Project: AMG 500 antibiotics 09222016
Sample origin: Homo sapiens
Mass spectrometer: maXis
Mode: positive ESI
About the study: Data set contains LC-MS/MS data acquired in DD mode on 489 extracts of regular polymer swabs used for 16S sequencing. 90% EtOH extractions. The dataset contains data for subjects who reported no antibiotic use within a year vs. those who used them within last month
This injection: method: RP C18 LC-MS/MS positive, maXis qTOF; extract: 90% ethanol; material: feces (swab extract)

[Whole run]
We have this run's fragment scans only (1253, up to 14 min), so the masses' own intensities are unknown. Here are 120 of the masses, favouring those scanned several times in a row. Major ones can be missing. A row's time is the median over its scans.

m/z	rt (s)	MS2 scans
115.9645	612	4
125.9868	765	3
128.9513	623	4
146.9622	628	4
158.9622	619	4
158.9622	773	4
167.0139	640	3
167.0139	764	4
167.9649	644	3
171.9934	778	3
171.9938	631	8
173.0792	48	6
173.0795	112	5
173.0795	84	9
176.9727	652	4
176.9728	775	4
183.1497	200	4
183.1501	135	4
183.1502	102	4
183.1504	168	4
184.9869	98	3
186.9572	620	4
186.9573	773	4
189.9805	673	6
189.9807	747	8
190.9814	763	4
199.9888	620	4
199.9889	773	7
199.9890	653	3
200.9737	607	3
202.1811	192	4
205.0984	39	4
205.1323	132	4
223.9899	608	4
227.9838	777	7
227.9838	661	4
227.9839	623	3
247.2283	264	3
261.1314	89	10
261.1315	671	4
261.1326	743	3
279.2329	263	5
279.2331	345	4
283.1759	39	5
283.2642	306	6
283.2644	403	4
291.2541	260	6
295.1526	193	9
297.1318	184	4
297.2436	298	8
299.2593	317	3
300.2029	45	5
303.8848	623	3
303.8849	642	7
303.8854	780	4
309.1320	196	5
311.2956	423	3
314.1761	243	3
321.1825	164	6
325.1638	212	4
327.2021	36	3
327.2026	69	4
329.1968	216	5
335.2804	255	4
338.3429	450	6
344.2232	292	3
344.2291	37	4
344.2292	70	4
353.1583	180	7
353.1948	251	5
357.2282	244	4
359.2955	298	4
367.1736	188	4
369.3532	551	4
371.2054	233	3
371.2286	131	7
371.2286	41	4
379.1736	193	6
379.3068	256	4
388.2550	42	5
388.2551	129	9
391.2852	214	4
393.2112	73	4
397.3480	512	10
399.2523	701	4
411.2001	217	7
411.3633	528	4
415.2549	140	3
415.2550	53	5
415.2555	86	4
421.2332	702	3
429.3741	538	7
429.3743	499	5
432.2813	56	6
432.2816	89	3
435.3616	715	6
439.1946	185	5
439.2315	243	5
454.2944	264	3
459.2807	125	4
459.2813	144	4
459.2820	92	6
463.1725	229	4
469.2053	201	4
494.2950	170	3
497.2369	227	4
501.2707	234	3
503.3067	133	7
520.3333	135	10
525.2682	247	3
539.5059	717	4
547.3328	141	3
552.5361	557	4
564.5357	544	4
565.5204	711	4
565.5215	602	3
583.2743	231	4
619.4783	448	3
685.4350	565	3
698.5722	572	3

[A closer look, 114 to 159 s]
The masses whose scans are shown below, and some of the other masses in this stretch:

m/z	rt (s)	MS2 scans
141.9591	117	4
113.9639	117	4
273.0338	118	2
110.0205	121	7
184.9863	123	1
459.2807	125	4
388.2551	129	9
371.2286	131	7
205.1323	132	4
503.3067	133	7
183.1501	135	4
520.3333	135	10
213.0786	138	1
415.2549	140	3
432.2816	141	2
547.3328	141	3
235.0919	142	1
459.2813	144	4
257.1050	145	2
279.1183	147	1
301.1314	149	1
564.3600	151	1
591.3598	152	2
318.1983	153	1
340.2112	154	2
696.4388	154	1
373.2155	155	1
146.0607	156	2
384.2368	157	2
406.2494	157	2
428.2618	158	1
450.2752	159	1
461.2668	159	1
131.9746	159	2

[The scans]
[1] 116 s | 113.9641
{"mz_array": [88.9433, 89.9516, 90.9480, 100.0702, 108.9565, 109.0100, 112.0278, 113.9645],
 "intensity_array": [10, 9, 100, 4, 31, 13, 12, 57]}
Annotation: Likely iron adduct ion: FeC2H4NO+. This scan alone may not settle the call. Confidence 0.94.

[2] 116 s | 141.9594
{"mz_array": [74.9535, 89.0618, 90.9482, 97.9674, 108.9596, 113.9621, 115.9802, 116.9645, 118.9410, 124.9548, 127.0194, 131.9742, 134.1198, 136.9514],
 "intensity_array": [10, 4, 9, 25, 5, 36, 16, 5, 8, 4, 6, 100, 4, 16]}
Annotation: Likely inorganic or metal-containing ion. Confidence 0.80.

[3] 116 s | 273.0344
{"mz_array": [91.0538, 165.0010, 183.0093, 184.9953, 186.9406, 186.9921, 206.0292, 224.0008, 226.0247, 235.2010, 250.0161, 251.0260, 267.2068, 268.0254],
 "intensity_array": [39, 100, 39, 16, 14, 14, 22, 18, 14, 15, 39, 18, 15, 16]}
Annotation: Low-mass fragments fit 91.0538 C7H7+.

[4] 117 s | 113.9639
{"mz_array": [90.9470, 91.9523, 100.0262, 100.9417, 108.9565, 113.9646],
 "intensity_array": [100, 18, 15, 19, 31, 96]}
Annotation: Likely iron adduct ion: FeC2H4NO+. This scan alone may not settle the call. Confidence 0.95.

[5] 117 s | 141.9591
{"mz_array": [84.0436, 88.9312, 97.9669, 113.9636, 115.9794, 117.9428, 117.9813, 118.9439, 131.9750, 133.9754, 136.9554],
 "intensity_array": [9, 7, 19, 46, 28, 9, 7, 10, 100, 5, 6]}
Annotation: Likely inorganic or metal-containing ion. Confidence 0.80.

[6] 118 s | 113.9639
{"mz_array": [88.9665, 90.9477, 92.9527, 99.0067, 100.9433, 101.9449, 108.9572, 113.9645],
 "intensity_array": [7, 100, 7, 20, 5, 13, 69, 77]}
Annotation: Likely inorganic or metal-containing ion. Confidence 0.80.

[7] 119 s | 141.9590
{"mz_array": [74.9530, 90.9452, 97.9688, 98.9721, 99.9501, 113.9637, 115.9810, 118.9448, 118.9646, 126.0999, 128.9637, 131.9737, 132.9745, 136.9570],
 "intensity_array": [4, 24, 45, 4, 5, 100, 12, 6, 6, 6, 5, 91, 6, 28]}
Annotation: Likely inorganic or metal-containing ion. Confidence 0.80.

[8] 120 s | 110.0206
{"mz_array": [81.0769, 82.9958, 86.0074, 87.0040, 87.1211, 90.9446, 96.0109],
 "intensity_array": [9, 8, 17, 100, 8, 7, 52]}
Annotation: Likely inorganic or metal-containing ion. This scan alone may not settle the call. Confidence 0.90.

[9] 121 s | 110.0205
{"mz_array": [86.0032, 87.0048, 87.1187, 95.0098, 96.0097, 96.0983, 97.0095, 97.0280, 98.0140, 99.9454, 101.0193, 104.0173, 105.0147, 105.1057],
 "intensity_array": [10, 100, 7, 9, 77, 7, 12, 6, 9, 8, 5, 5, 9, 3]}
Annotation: Likely inorganic or metal-containing ion. This scan alone may not settle the call. Confidence 0.90.

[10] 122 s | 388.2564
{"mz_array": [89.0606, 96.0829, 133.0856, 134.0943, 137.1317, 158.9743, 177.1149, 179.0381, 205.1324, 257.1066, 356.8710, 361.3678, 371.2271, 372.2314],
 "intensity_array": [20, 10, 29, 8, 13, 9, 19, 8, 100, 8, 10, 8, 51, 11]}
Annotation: Tentative composition C16H38NO9+. This scan alone may not settle the call. Confidence 0.84.
Fragment ions:
- 89.0606 = C4H9O2+
- 133.0856 = C6H13O3+
- 177.1149 = C11H15NO+•
- 371.2271 = C16H35O9+ loss of NH3

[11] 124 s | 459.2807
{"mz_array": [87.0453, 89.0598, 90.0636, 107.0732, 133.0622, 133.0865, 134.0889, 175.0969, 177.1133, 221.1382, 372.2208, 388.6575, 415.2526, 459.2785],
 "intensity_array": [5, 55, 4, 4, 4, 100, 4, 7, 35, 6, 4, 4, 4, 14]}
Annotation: Level 3: C20H42O11 | [M+H]+ | decaethylene glycol or isomer | C(COCCOCCO)OCCOCCOCCOCCOCCOCCOCCO. Compound class: Organic oxygen compounds > Organooxygen compounds.
Fragment ions:
- 87.0453 = C4H7O2+
- 89.0598 = C4H9O2+
- 133.0865 = C6H13O3+
- 175.0969 = C8H15O4+
- 177.1133 = C8H17O4+
- 221.1382 = C10H21O5+
- 415.2526 = C18H39O10+ loss of C2H4O
- 459.2785 = precursor

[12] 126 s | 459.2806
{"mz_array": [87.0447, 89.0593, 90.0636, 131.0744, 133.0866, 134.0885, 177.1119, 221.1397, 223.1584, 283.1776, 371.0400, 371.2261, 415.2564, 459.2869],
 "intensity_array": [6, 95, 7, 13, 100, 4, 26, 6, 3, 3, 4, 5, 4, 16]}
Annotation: Level 3: C20H42O11 | [M+H]+ | decaethylene glycol or isomer | OCCOCCOCCOCCOCCOCCOCCOCCOCCOCCO. Belongs to Organic oxygen compounds / Organooxygen compounds.
Fragment ions:
- 87.0447 = C4H7O2+
- 89.0593 = C4H9O2+
- 133.0866 = C6H13O3+
- 177.1119 = C8H17O4+
- 221.1397 = C10H21O5+
- 283.1776 = C12H27O7+
- 371.2261 = C16H35O9+ loss of C4H8O2
- 415.2564 = C18H39O10+ loss of C2H4O

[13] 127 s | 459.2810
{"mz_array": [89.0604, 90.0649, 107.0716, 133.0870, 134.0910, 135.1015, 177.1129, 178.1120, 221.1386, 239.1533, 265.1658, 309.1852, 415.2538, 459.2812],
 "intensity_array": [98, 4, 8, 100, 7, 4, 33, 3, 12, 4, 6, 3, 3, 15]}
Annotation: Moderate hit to decaethylene glycol, OCCOCCOCCOCCOCCOCCOCCOCCOCCOCCO; C20H42O11 as [M+H]+. The formula is firmer than the structure. Belongs to Organooxygen compounds.
Fragment ions:
- 89.0604 = C4H9O2+
- 107.0716 = C4H11O3+
- 133.0870 = C6H13O3+
- 135.1015 = C6H15O3+
- 177.1129 = C8H17O4+
- 221.1386 = C10H21O5+
- 265.1658 = C12H25O6+
- 415.2538 = C18H39O10+ loss of C2H4O
- 459.2812 = precursor

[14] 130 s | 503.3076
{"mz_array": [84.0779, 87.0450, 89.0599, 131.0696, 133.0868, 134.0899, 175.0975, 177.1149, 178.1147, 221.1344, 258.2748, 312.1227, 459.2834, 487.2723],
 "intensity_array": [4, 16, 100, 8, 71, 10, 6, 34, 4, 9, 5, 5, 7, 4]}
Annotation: C22H46O12, seen as [M+H]+; assigned to undecaethylene glycol, OCCOCCOCCOCCOCCOCCOCCOCCOCCOCCOCCO. Confidence 0.93. Class: Organooxygen compounds.
Possible structures for C22H46O12 [M+H]+ (probability):
- undecaethylene glycol, OCCOCCOCCOCCOCCOCCOCCOCCOCCOCCOCCO (0.93)
- something else (0.07)
Fragment ions:
- 87.0450 = C4H7O2+
- 89.0599 = C4H9O2+
- 131.0696 = C6H11O3+
- 133.0868 = C6H13O3+
- 175.0975 = C8H15O4+
- 221.1344 = C17H17+
- 459.2834 = C20H43O11+ loss of C2H4O

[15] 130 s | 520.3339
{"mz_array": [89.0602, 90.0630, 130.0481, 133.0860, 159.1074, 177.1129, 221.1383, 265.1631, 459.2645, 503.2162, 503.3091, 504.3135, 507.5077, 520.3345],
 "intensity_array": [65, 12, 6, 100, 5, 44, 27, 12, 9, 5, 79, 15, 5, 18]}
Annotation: Appears at about the same time as scan 14, and the two masses fit one molecule, C22H46O12, as [M+H]+ there and [M+NH4]+ here. C22H46O12, seen as [M+NH4]+; assigned to undecaethylene glycol, OCCOCCOCCOCCOCCOCCOCCOCCOCCOCCOCCO. Confidence 0.90. Class: Organooxygen compounds.
Possible structures for C22H46O12 [M+NH4]+ (probability):
- undecaethylene glycol, OCCOCCOCCOCCOCCOCCOCCOCCOCCOCCOCCO (0.90)
- something else (0.10)
Fragment ions:
- 89.0602 = C4H9O2+
- 133.0860 = C6H13O3+
- 177.1129 = C8H17O4+
- 221.1383 = C10H21O5+
- 503.3091 = C22H47O12+ loss of NH3
- 520.3345 = precursor

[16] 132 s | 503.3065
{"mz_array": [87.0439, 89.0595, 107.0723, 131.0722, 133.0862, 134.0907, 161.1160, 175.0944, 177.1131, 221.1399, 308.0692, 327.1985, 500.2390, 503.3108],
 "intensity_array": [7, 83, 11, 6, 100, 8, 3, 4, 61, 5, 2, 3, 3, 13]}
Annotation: [M+H]+, C22H46O12, OCCOCCOCCOCCOCCOCCOCCOCCOCCOCCOCCO, undecaethylene glycol [level 2]. Belongs to Organooxygen compounds.
Fragment ions:
- 87.0439 = C4H7O2+
- 89.0595 = C4H9O2+
- 133.0862 = C6H13O3+
- 177.1131 = C8H17O4+
- 221.1399 = C10H21O5+
- 503.3108 = precursor

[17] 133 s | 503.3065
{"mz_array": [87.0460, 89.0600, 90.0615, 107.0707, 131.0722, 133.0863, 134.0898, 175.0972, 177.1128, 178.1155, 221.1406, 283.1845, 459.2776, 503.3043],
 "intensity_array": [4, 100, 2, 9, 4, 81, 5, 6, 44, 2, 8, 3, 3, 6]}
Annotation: Neutral formula C22H46O12 ([M+H]+); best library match undecaethylene glycol, SMILES OCCOCCOCCOCCOCCOCCOCCOCCOCCOCCOCCO. A positional isomer or stereoisomer could give the same spectrum. (Organic oxygen compounds > Organooxygen compounds).
Fragment ions:
- 89.0600 = C4H9O2+
- 107.0707 = C4H11O3+
- 133.0863 = C6H13O3+
- 175.0972 = C8H15O4+
- 177.1128 = C8H17O4+
- 503.3043 = precursor

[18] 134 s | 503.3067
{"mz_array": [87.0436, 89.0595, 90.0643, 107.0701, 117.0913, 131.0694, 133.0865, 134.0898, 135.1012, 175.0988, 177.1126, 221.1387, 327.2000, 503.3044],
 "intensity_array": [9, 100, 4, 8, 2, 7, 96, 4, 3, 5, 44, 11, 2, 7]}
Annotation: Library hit: undecaethylene glycol; C22H46O12; [M+H]+; OCCOCCOCCOCCOCCOCCOCCOCCOCCOCCOCCO. Belongs to Organooxygen compounds.
Fragment ions:
- 87.0436 = C4H7O2+
- 89.0595 = C4H9O2+
- 107.0701 = C4H11O3+
- 117.0913 = C6H13O2+
- 133.0865 = C6H13O3+
- 135.1012 = C6H15O3+
- 177.1126 = C8H17O4+
- 221.1387 = C10H21O5+
- 503.3044 = precursor

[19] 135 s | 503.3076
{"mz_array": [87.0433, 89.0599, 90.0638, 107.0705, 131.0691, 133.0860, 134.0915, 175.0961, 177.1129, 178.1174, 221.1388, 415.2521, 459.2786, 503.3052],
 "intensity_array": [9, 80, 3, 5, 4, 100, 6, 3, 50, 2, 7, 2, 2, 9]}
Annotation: Putatively undecaethylene glycol (C22H46O12, [M+H]+): OCCOCCOCCOCCOCCOCCOCCOCCOCCOCCOCCO. (Organic oxygen compounds / Organooxygen compounds).
Fragment ions:
- 87.0433 = C4H7O2+
- 89.0599 = C4H9O2+
- 107.0705 = C4H11O3+
- 133.0860 = C6H13O3+
- 175.0961 = C8H15O4+
- 177.1129 = C8H17O4+
- 221.1388 = C10H21O5+
- 503.3052 = precursor

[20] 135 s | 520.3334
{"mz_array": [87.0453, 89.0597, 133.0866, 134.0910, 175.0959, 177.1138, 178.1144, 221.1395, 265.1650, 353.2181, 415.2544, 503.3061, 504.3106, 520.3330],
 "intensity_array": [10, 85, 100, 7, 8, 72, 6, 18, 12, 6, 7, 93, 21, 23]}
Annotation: Appears at about the same time as scan 14, and together they fit one molecule, C22H46O12, as [M+H]+ there and [M+NH4]+ here. Level 3: C22H46O12 | [M+NH4]+ | undecaethylene glycol or isomer | OCCOCCOCCOCCOCCOCCOCCOCCOCCOCCOCCO. Class: Organic oxygen compounds > Organooxygen compounds.
Fragment ions:
- 87.0453 = C4H7O2+
- 89.0597 = C4H9O2+
- 133.0866 = C6H13O3+
- 175.0959 = C8H15O4+
- 177.1138 = C8H17O4+
- 221.1395 = C10H21O5+
- 503.3061 = C22H47O12+ loss of NH3
- 520.3330 = precursor

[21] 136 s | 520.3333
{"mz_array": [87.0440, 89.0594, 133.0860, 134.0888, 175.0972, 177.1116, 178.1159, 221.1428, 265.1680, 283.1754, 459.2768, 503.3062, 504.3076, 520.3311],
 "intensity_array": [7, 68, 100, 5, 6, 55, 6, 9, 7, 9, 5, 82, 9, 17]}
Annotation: Elutes with scan 14, and together they fit one molecule, C22H46O12, as [M+H]+ there and [M+NH4]+ here. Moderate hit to undecaethylene glycol, O(CCOCCOCCO)CCOCCOCCOCCOCCOCCOCCOCCO; C22H46O12 as [M+NH4]+. The formula is firmer than the structure. Class: Organic oxygen compounds > Organooxygen compounds.
Fragment ions:
- 87.0440 = C4H7O2+
- 89.0594 = C4H9O2+
- 133.0860 = C6H13O3+
- 175.0972 = C8H15O4+
- 177.1116 = C8H17O4+
- 503.3062 = C22H47O12+ loss of NH3
- 520.3311 = precursor

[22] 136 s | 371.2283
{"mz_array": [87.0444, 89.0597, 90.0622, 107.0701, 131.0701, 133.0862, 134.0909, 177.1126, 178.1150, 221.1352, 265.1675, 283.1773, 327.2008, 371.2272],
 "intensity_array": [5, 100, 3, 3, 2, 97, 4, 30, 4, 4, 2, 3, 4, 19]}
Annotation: Composition C16H35O9+; not identified further. Confidence 0.99. Class: Organooxygen compounds.
Fragment ions:
- 87.0444 = C4H7O2+
- 89.0597 = C4H9O2+
- 133.0862 = C6H13O3+
- 177.1126 = C8H17O4+
- 327.2008 = C14H31O8+ loss of C2H4O
- 371.2272 = precursor

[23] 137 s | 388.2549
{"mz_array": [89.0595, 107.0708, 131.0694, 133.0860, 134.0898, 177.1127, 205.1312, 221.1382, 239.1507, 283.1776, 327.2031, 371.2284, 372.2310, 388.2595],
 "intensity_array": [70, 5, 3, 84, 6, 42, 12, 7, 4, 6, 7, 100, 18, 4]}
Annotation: C16H34O9, seen as [M+NH4]+; assigned to Octaethylene glycol, OCCOCCOCCOCCOCCOCCOCCOCCO. Confidence 0.90. Class: Organooxygen compounds.
Possible structures for C16H34O9 [M+NH4]+ (probability):
- Octaethylene glycol, OCCOCCOCCOCCOCCOCCOCCOCCO (0.90)
- something else (0.10)
Fragment ions:
- 89.0595 = C4H9O2+
- 107.0708 = C4H11O3+
- 133.0860 = C6H13O3+
- 177.1127 = C8H17O4+
- 239.1507 = C10H23O6+
- 283.1776 = C12H27O7+
- 327.2031 = C14H31O8+ loss of C2H7NO
- 371.2284 = C16H35O9+ loss of NH3
- 388.2595 = precursor

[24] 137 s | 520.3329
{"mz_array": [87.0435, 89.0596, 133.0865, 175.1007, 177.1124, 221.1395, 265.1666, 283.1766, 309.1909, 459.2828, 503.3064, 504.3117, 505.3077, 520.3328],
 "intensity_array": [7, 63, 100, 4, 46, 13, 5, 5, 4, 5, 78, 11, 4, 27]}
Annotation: Appears at about the same time as scan 14, and the two masses fit one molecule, C22H46O12, as [M+H]+ there and [M+NH4]+ here. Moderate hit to undecaethylene glycol, OCCOCCOCCOCCOCCOCCOCCOCCOCCOCCOCCO; C22H46O12 as [M+NH4]+. The formula is firmer than the structure. Class: Organic oxygen compounds > Organooxygen compounds.
Fragment ions:
- 87.0435 = C4H7O2+
- 89.0596 = C4H9O2+
- 133.0865 = C6H13O3+
- 177.1124 = C8H17O4+
- 221.1395 = C10H21O5+
- 503.3064 = C22H47O12+ loss of NH3
- 520.3328 = precursor

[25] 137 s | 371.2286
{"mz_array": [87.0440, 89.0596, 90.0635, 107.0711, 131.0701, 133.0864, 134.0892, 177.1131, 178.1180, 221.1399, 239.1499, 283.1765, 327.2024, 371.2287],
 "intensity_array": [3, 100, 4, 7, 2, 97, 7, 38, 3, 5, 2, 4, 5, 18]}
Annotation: Comes out with scan 23, and the two masses fit one molecule, C16H34O9, as [M+NH4]+ there and [M+H]+ here. So this ion is probably C16H35O9+.
Fragment ions:
- 89.0596 = C4H9O2+
- 107.0711 = C4H11O3+
- 133.0864 = C6H13O3+
- 177.1131 = C8H17O4+
- 221.1399 = C10H21O5+
- 283.1765 = C12H27O7+ loss of C4H8O2
- 327.2024 = C14H31O8+ loss of C2H4O
- 371.2287 = precursor

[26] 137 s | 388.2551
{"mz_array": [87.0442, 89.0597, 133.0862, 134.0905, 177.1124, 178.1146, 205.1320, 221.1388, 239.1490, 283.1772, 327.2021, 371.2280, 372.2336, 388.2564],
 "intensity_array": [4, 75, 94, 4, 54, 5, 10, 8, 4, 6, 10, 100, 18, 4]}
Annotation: C16H34O9, seen as [M+NH4]+; assigned to Octaethylene glycol, OCCOCCOCCOCCOCCOCCOCCOCCO. Confidence 0.90. Class: Organooxygen compounds.
Possible structures for C16H34O9 [M+NH4]+ (probability):
- Octaethylene glycol, OCCOCCOCCOCCOCCOCCOCCOCCO (0.90)
- something else (0.10)
Fragment ions:
- 87.0442 = C4H7O2+
- 89.0597 = C4H9O2+
- 133.0862 = C6H13O3+
- 177.1124 = C8H17O4+
- 239.1490 = C10H23O6+
- 283.1772 = C12H27O7+
- 327.2021 = C14H31O8+ loss of C2H7NO
- 371.2280 = C16H35O9+ loss of NH3
- 388.2564 = precursor

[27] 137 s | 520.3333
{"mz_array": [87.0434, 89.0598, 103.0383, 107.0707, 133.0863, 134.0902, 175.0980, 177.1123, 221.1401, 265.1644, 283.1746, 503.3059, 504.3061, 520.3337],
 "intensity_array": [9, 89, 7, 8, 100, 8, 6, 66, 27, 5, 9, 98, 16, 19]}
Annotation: Elutes with scan 14, and the two masses fit one molecule, C22H46O12, as [M+H]+ there and [M+NH4]+ here. Tentative: undecaethylene glycol (C22H46O12, [M+NH4]+), OCCOCCOCCOCCOCCOCCOCCOCCOCCOCCOCCO, or a close isomer. Class: Organic oxygen compounds > Organooxygen compounds.
Fragment ions:
- 87.0434 = C4H7O2+
- 89.0598 = C4H9O2+
- 133.0863 = C6H13O3+
- 175.0980 = C8H15O4+
- 177.1123 = C8H17O4+
- 221.1401 = C10H21O5+
- 503.3059 = C22H47O12+ loss of NH3
- 520.3337 = precursor

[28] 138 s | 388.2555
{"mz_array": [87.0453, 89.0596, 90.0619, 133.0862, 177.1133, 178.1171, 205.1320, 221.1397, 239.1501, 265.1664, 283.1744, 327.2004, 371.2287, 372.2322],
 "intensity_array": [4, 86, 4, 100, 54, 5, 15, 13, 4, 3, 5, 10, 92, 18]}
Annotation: C16H34O9, seen as [M+NH4]+; assigned to Octaethylene glycol, OCCOCCOCCOCCOCCOCCOCCOCCO. Confidence 0.90. Class: Organooxygen compounds.
Possible structures for C16H34O9 [M+NH4]+ (probability):
- Octaethylene glycol, OCCOCCOCCOCCOCCOCCOCCOCCO (0.90)
- something else (0.10)
Fragment ions:
- 89.0596 = C4H9O2+
- 133.0862 = C6H13O3+
- 177.1133 = C8H17O4+
- 239.1501 = C10H23O6+
- 283.1744 = C12H27O7+
- 327.2004 = C14H31O8+ loss of C2H7NO
- 371.2287 = C16H35O9+ loss of NH3

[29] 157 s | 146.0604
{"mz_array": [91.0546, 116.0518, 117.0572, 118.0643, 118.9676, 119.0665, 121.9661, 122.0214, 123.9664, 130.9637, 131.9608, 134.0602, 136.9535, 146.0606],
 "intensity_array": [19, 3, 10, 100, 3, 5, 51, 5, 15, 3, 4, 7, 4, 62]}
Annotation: Composition C9H8NO+; not identified further.

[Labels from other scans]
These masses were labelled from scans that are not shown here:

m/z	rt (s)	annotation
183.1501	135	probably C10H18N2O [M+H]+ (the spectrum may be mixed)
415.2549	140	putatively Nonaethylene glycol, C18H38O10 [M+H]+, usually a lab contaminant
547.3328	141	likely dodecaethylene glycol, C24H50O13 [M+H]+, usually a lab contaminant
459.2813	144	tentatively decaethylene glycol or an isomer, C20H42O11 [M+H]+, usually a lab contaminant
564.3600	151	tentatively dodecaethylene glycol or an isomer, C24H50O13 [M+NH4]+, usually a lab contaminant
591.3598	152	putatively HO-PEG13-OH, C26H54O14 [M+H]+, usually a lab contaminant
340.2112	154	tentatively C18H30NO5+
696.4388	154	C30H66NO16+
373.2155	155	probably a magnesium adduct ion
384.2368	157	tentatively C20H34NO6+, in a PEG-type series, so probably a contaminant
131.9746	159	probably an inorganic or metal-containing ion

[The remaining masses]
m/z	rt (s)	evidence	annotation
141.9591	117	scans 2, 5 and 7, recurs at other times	probably an inorganic or metal-containing ion (perhaps background, or a peak's tail)
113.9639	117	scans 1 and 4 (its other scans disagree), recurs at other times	probably an iron adduct ion (perhaps background, or a peak's tail)
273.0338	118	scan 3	unlabelled
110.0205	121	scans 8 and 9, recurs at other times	probably an inorganic or metal-containing ion (perhaps background, or a peak's tail)
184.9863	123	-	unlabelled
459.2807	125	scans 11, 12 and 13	tentatively decaethylene glycol or an isomer, C20H42O11 [M+H]+, usually a lab contaminant
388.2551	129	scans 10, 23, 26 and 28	Octaethylene glycol, C16H34O9 [M+NH4]+, usually a lab contaminant
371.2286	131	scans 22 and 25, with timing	probably [M+H]+ of the molecule that gives 388.2551 (Octaethylene glycol), usually a lab contaminant
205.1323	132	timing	probably [M+Na]+ of the molecule that gives 183.1501 (C10H18N2O)
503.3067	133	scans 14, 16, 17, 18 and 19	undecaethylene glycol, C22H46O12 [M+H]+, usually a lab contaminant
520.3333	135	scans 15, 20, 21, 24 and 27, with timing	probably [M+NH4]+ of the molecule that gives 503.3067 (undecaethylene glycol), usually a lab contaminant
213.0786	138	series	likely a PEG-type polymer or detergent, one of a series with steps of C2H4O
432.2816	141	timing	probably [M+NH4]+ of the molecule that gives 415.2549 (putatively Nonaethylene glycol), usually a lab contaminant
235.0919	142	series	likely a PEG-type polymer or detergent, one of a series with steps of C2H4O
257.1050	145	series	likely a PEG-type polymer or detergent, one of a series with steps of C2H4O
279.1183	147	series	likely a PEG-type polymer or detergent, one of a series with steps of C2H4O
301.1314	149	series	likely a PEG-type polymer or detergent, one of a series with steps of C2H4O
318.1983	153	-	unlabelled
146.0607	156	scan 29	probably C9H8NO+
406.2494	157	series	likely a PEG-type polymer or detergent, one of a series with steps of C2H4O
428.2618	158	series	likely a PEG-type polymer or detergent, one of a series with steps of C2H4O
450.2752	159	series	likely a PEG-type polymer or detergent, one of a series with steps of C2H4O
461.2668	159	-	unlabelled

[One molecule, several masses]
- At 129 s, 2 masses probably come from one molecule, Octaethylene glycol (C16H34O9), usually a lab contaminant: 388.2551 [M+NH4]+ and 371.2286 [M+H]+.
- At 133 s, 2 masses probably come from one molecule, undecaethylene glycol (C22H46O12), usually a lab contaminant: 503.3067 [M+H]+ and 520.3333 [M+NH4]+.
- At 135 s, 2 masses probably come from one molecule, C10H18N2O: 183.1501 [M+H]+ and 205.1323 [M+Na]+.
- At 140 s, 2 masses probably come from one molecule, putatively Nonaethylene glycol (C18H38O10), usually a lab contaminant: 415.2549 [M+H]+ and 432.2816 [M+NH4]+.